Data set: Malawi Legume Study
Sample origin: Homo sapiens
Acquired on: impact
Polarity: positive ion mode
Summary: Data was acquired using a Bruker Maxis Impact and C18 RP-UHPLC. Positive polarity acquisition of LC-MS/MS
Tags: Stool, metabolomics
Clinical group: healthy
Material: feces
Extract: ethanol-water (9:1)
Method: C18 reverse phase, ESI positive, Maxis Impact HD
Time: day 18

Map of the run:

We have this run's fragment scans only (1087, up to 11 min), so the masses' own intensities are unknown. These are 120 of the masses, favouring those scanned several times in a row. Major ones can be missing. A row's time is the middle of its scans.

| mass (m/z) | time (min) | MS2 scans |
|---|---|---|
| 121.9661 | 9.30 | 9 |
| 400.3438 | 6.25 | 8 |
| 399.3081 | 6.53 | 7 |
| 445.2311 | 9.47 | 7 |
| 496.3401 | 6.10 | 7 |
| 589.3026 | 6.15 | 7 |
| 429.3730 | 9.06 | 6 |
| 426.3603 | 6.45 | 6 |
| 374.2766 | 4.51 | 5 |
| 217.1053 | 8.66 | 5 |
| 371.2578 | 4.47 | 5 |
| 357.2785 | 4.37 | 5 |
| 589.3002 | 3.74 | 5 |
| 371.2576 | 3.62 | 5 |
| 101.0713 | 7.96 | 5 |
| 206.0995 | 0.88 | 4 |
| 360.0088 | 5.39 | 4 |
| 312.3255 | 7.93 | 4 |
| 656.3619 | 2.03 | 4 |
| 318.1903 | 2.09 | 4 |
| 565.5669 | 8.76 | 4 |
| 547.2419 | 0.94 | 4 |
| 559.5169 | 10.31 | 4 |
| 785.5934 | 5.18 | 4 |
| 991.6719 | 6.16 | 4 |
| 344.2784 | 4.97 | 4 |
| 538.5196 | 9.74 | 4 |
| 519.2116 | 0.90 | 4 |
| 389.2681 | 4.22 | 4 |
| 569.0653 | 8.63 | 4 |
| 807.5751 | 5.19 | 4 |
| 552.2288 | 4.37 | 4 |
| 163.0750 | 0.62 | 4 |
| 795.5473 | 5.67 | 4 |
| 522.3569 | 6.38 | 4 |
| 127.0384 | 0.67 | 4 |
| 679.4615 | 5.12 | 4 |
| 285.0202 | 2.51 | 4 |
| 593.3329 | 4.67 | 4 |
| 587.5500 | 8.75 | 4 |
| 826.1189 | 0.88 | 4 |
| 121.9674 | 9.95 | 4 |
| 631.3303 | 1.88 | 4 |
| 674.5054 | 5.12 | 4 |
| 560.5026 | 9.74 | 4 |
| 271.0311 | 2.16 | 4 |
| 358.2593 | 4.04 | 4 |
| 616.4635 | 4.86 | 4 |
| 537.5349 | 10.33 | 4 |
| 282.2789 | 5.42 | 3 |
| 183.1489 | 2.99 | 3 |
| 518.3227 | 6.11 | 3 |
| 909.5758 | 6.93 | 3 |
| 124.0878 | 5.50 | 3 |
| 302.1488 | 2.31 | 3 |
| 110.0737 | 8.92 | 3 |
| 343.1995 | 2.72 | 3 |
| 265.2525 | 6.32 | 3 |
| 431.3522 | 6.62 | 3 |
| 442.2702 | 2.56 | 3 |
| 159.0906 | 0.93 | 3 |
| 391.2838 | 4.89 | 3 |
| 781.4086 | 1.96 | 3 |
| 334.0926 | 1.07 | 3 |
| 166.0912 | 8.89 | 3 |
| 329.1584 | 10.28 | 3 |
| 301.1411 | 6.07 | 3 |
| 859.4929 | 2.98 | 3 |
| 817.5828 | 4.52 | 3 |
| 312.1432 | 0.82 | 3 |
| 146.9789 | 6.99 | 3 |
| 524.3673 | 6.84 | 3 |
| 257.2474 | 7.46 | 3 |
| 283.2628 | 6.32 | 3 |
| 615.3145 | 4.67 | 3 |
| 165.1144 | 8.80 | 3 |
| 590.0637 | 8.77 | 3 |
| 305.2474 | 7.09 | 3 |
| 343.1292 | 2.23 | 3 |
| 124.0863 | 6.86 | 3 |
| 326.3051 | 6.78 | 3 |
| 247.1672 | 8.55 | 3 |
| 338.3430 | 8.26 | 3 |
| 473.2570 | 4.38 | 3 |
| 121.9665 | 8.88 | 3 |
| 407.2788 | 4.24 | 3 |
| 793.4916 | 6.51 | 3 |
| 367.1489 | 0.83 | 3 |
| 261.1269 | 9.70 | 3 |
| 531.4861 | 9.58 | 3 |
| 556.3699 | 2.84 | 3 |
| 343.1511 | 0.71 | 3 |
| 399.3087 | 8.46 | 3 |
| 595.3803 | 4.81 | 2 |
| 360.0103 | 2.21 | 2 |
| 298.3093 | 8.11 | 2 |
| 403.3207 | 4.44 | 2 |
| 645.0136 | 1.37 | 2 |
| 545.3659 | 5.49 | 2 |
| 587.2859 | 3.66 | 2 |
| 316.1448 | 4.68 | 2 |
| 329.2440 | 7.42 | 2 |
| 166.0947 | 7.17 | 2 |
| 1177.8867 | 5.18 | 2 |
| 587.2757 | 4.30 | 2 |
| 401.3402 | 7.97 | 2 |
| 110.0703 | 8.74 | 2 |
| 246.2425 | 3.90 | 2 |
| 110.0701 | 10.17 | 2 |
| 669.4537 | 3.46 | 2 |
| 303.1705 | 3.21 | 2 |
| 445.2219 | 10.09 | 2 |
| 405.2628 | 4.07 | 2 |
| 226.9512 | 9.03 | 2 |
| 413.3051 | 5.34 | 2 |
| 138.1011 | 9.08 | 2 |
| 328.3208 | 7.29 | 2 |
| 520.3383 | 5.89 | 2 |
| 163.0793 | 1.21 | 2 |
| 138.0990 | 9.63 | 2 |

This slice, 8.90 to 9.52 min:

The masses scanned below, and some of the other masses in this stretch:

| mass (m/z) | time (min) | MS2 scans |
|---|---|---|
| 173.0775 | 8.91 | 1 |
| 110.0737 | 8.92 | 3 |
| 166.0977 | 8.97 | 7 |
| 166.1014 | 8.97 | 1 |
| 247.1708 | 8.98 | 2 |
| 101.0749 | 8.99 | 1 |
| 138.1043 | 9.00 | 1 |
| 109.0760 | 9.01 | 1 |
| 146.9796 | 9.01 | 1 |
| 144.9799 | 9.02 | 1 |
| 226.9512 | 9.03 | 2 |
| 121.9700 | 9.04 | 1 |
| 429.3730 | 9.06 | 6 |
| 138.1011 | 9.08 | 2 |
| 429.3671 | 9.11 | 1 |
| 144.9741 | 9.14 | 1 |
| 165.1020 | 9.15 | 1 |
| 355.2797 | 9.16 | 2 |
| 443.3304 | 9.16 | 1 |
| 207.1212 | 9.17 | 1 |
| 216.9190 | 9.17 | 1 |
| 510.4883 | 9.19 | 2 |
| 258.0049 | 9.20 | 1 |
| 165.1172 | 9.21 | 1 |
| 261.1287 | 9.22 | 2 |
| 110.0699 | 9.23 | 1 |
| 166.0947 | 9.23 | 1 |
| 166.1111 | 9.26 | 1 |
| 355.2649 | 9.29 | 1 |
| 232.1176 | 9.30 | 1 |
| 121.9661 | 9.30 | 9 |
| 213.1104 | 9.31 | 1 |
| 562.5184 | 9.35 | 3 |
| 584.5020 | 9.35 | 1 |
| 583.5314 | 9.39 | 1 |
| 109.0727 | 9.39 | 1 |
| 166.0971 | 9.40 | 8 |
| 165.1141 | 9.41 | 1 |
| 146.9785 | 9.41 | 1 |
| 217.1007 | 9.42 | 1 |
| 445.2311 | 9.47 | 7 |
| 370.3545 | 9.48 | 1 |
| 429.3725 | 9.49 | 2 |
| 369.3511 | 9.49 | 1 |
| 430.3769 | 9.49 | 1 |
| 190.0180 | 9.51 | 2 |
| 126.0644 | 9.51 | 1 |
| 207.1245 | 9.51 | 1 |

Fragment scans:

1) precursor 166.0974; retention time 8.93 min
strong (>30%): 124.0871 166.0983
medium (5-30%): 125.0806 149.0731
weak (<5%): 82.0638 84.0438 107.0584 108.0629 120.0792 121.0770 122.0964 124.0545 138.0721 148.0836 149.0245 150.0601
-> C8H12N3O+; most likely C8H11N3O as [M+H]+. No structure assigned. This scan alone may not settle the call.
Peak formulas, by exact mass: 166.0983 = precursor | 124.0871 = C6H10N3+ (loss of C2H2O) | 84.0438 = C4H6NO+ (loss of C4H6N2)

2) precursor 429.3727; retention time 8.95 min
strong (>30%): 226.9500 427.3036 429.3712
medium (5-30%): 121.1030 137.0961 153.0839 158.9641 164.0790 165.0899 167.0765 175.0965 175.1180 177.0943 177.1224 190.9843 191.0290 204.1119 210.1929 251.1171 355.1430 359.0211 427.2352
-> Ion formula C29H49O2+; adduct and structure open. This scan alone may not settle the call. Some main peaks are unassigned, so the spectrum may be mixed.

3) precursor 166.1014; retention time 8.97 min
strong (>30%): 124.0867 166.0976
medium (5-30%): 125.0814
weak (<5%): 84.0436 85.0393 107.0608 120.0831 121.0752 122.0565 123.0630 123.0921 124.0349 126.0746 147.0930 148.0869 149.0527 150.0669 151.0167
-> No confident formula. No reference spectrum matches.

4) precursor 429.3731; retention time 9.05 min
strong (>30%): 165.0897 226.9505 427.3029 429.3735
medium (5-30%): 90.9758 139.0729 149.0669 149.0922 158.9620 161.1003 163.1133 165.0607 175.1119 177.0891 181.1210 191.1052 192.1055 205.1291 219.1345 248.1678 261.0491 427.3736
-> Ion formula C29H49O2+; adduct and structure open. This scan alone may not settle the call.

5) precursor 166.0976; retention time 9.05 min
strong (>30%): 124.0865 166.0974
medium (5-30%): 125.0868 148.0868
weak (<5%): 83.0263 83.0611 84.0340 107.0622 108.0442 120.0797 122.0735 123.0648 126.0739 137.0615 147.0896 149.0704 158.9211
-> C8H12N3O+; most likely C8H11N3O as [M+H]+. No structure assigned.
Chance of each structure for C8H11N3O [M+H]+: N-(2,5-dimethylpyrimidin-4-yl)acetamide, CC(=O)Nc1nc(C)ncc1C (in silico) 0.09 | CC(=O)Nc1cnc(C)nc1C (in silico) 0.04 | CC(=O)Nc1nc(C)cnc1C (in silico) 0.04 | none of these 0.83
Peak formulas, by exact mass: 166.0974 = precursor | 148.0868 = C8H10N3+ (loss of H2O) | 124.0865 = C6H10N3+ (loss of C2H2O)

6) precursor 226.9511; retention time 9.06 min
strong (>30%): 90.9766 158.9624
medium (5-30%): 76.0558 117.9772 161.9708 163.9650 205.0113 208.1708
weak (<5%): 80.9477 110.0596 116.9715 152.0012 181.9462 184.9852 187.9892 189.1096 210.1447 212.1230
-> Reads as salt cluster ion.

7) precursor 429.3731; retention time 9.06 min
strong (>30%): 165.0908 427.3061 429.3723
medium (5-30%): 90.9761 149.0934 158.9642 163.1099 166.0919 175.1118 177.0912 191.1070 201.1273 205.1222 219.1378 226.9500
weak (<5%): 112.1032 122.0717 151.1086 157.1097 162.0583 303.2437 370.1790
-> Ion formula C29H49O2+; adduct and structure open.

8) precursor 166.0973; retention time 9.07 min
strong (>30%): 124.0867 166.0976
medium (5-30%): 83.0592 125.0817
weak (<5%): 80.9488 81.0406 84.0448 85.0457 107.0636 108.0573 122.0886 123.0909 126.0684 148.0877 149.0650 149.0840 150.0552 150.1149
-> C8H12N3O+; most likely C8H11N3O as [M+H]+. No structure assigned. This scan alone may not settle the call.
Peak formulas, by exact mass: 166.0976 = precursor | 148.0877 = C8H10N3+ (loss of H2O) | 124.0867 = C6H10N3+ (loss of C2H2O)

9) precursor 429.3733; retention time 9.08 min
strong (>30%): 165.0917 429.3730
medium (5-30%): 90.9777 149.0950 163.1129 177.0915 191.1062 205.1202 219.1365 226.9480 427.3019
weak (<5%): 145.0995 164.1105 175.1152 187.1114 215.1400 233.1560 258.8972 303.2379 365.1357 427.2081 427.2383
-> Ion formula C29H49O2+; adduct and structure open.

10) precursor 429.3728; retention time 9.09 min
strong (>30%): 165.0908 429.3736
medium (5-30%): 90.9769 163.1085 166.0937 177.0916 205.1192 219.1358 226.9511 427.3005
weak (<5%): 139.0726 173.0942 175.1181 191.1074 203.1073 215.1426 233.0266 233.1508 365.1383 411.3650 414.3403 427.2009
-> Ion formula C29H49O2+; adduct and structure open. This scan alone may not settle the call.

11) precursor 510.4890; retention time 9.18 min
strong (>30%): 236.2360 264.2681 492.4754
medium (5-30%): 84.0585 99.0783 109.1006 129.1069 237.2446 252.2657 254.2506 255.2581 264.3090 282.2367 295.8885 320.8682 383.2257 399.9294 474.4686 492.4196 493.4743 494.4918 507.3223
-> C32H64NO3+; most likely C32H63NO3 as [M+H]+. No structure assigned.
Peak formulas, by exact mass: 492.4754 = C32H62NO2+ (loss of H2O) | 474.4686 = C32H60NO+ (loss of 2 H2O) | 264.2681 = C18H34N+ | 109.1006 = C8H13+

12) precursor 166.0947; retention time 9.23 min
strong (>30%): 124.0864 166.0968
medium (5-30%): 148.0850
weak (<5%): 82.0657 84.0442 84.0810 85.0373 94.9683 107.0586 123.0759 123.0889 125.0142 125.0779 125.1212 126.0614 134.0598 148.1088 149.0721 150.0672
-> Small ions: 124.0864 C6H10N3+, 84.0442 C4H6NO+. Ranked ion formulas (unconfirmed): C6H13N3NaO+ 0.44. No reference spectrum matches.

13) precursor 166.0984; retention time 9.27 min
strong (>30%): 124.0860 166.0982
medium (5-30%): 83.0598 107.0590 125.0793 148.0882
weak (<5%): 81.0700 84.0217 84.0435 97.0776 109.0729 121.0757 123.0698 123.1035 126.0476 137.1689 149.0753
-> Ion formula probably C8H12N3O+. This scan alone may not settle the call.
Peak formulas, by exact mass: 166.0982 = precursor | 124.0860 = C6H10N3+ (loss of C2H2O) | 83.0598 = C4H7N2+ (loss of C4H5NO)

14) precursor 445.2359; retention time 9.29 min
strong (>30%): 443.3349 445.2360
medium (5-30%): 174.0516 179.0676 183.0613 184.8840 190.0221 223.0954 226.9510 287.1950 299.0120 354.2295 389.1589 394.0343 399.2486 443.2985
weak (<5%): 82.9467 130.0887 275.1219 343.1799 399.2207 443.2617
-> No confident formula. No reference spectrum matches.

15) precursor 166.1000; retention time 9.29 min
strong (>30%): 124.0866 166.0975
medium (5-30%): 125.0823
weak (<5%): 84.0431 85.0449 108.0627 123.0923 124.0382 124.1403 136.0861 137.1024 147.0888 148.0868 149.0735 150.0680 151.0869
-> Small ions: 123.0923 C7H11N2+. No confident formula. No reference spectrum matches.

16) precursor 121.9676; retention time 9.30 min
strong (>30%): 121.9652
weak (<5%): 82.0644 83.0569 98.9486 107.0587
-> Reads as inorganic or metal-containing ion. This scan alone may not settle the call.

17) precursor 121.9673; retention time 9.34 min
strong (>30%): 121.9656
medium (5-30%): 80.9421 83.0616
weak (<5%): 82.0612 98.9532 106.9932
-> Reads as inorganic or metal-containing ion. This scan alone may not settle the call.

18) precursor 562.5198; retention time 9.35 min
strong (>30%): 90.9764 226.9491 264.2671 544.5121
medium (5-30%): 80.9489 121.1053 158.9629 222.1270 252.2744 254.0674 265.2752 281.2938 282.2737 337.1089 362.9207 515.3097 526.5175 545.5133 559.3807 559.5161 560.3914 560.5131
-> Ion formula probably C36H68NO3+.

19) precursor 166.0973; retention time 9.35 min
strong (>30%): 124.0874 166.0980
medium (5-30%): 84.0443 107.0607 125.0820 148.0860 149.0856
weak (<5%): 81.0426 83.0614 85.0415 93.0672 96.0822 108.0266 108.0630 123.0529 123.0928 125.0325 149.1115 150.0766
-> C8H12N3O+; most likely C8H11N3O as [M+H]+. No structure assigned. This scan alone may not settle the call.
Chance of each structure for C8H11N3O [M+H]+: N-(2,5-dimethylpyrimidin-4-yl)acetamide, CC(=O)Nc1nc(C)ncc1C (in silico) 0.07 | N-(2,6-dimethylpyrimidin-4-yl)acetamide, CC(=O)Nc1cc(C)nc(C)n1 (in silico) 0.06 | N-(4,6-dimethylpyrimidin-2-yl)acetamide, CC(=O)Nc1nc(C)cc(C)n1 0.05 | none of these 0.82
Peak formulas, by exact mass: 166.0980 = precursor | 124.0874 = C6H10N3+ (loss of C2H2O) | 107.0607 = C6H7N2+ (loss of C2H5NO) | 84.0443 = C4H6NO+ (loss of C4H6N2)

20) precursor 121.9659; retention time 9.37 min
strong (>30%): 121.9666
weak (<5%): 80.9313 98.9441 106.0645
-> Reads as inorganic or metal-containing ion. This scan alone may not settle the call.

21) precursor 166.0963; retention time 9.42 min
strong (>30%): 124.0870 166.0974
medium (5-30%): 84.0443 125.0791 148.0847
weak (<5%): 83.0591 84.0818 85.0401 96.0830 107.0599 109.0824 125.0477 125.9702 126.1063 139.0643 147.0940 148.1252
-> C8H12N3O+; most likely C8H11N3O as [M+H]+. No structure assigned. This scan alone may not settle the call.
Chance of each structure for C8H11N3O [M+H]+: N-(2,5-dimethylpyrimidin-4-yl)acetamide, CC(=O)Nc1nc(C)ncc1C (in silico) 0.06 | N-(2,6-dimethylpyrimidin-4-yl)acetamide, CC(=O)Nc1cc(C)nc(C)n1 (in silico) 0.04 | N-(4,6-dimethylpyrimidin-2-yl)acetamide, CC(=O)Nc1nc(C)cc(C)n1 0.04 | none of these 0.86
Peak formulas, by exact mass: 166.0974 = precursor | 124.0870 = C6H10N3+ (loss of C2H2O) | 84.0443 = C4H6NO+ (loss of C4H6N2)

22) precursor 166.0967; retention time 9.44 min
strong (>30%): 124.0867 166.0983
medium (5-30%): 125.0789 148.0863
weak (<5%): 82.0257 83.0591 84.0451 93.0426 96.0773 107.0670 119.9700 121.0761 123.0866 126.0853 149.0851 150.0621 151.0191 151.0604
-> C8H12N3O+; most likely C8H11N3O as [M+H]+. No structure assigned. This scan alone may not settle the call.
Chance of each structure for C8H11N3O [M+H]+: N-(2,5-dimethylpyrimidin-4-yl)acetamide, CC(=O)Nc1nc(C)ncc1C (in silico) 0.06 | N-(2,6-dimethylpyrimidin-4-yl)acetamide, CC(=O)Nc1cc(C)nc(C)n1 (in silico) 0.05 | N-(4,6-dimethylpyrimidin-2-yl)acetamide, CC(=O)Nc1nc(C)cc(C)n1 0.05 | none of these 0.84
Peak formulas, by exact mass: 166.0983 = precursor | 148.0863 = C8H10N3+ (loss of H2O) | 124.0867 = C6H10N3+ (loss of C2H2O)

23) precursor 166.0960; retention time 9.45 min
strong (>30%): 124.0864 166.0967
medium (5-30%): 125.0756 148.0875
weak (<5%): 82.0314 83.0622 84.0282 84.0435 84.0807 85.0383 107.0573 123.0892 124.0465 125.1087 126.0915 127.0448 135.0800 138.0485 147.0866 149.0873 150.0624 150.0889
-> Precursor loses C2H2O to 124.0864. Small ions: 124.0864 C6H10N3+. No confident formula. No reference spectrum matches.

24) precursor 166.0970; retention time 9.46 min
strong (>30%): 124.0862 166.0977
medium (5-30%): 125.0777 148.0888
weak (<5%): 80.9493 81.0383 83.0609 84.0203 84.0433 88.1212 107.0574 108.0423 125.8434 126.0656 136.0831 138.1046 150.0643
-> C8H12N3O+; most likely C8H11N3O as [M+H]+. No structure assigned. This scan alone may not settle the call.
Peak formulas, by exact mass: 166.0977 = precursor | 124.0862 = C6H10N3+ (loss of C2H2O)

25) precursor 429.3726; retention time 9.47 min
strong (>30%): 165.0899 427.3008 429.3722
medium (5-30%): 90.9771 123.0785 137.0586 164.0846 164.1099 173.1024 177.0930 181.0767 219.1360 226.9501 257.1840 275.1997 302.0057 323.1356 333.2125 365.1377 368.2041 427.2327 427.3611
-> Ion formula probably C29H49O2+.

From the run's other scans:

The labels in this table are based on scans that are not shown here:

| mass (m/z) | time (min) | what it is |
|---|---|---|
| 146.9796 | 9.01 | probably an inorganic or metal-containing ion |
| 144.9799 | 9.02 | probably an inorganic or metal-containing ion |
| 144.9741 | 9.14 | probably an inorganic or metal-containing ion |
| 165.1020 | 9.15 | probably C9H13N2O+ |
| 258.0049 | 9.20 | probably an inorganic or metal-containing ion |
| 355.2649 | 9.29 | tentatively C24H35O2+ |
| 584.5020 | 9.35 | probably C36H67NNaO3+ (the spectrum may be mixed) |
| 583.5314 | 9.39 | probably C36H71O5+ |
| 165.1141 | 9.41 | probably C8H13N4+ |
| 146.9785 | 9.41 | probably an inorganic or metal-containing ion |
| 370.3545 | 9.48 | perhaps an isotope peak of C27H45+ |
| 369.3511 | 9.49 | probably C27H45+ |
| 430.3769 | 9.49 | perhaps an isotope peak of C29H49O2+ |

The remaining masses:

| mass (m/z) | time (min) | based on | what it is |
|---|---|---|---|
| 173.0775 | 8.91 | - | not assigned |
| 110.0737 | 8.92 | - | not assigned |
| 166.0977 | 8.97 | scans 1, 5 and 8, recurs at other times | probably C8H11N3O [M+H]+ (perhaps background, or a peak's tail) |
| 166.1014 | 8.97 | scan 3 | not assigned |
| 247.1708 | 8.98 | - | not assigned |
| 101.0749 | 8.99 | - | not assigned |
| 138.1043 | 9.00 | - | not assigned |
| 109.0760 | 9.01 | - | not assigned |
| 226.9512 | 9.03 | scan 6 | probably a salt cluster ion |
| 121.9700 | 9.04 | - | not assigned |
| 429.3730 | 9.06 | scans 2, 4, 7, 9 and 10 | probably C29H49O2+ (the spectrum may be mixed) |
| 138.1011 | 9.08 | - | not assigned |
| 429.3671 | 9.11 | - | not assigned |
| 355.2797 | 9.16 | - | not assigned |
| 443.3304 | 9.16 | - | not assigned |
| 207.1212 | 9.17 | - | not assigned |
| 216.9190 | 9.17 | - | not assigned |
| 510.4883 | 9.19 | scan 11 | probably C32H63NO3 [M+H]+ |
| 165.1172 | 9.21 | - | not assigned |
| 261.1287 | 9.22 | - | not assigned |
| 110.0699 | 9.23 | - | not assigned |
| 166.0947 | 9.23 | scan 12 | not assigned |
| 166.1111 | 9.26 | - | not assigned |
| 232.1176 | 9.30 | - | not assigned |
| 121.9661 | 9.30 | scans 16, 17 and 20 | probably an inorganic or metal-containing ion |
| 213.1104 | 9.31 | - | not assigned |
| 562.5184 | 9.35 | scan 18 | tentatively C36H68NO3+ |
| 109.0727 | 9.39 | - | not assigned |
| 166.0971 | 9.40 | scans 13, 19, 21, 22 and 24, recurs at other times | probably C8H11N3O [M+H]+ (perhaps background, or a peak's tail) |
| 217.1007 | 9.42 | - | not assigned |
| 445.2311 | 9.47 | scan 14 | not assigned |
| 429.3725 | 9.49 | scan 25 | tentatively C29H49O2+ |
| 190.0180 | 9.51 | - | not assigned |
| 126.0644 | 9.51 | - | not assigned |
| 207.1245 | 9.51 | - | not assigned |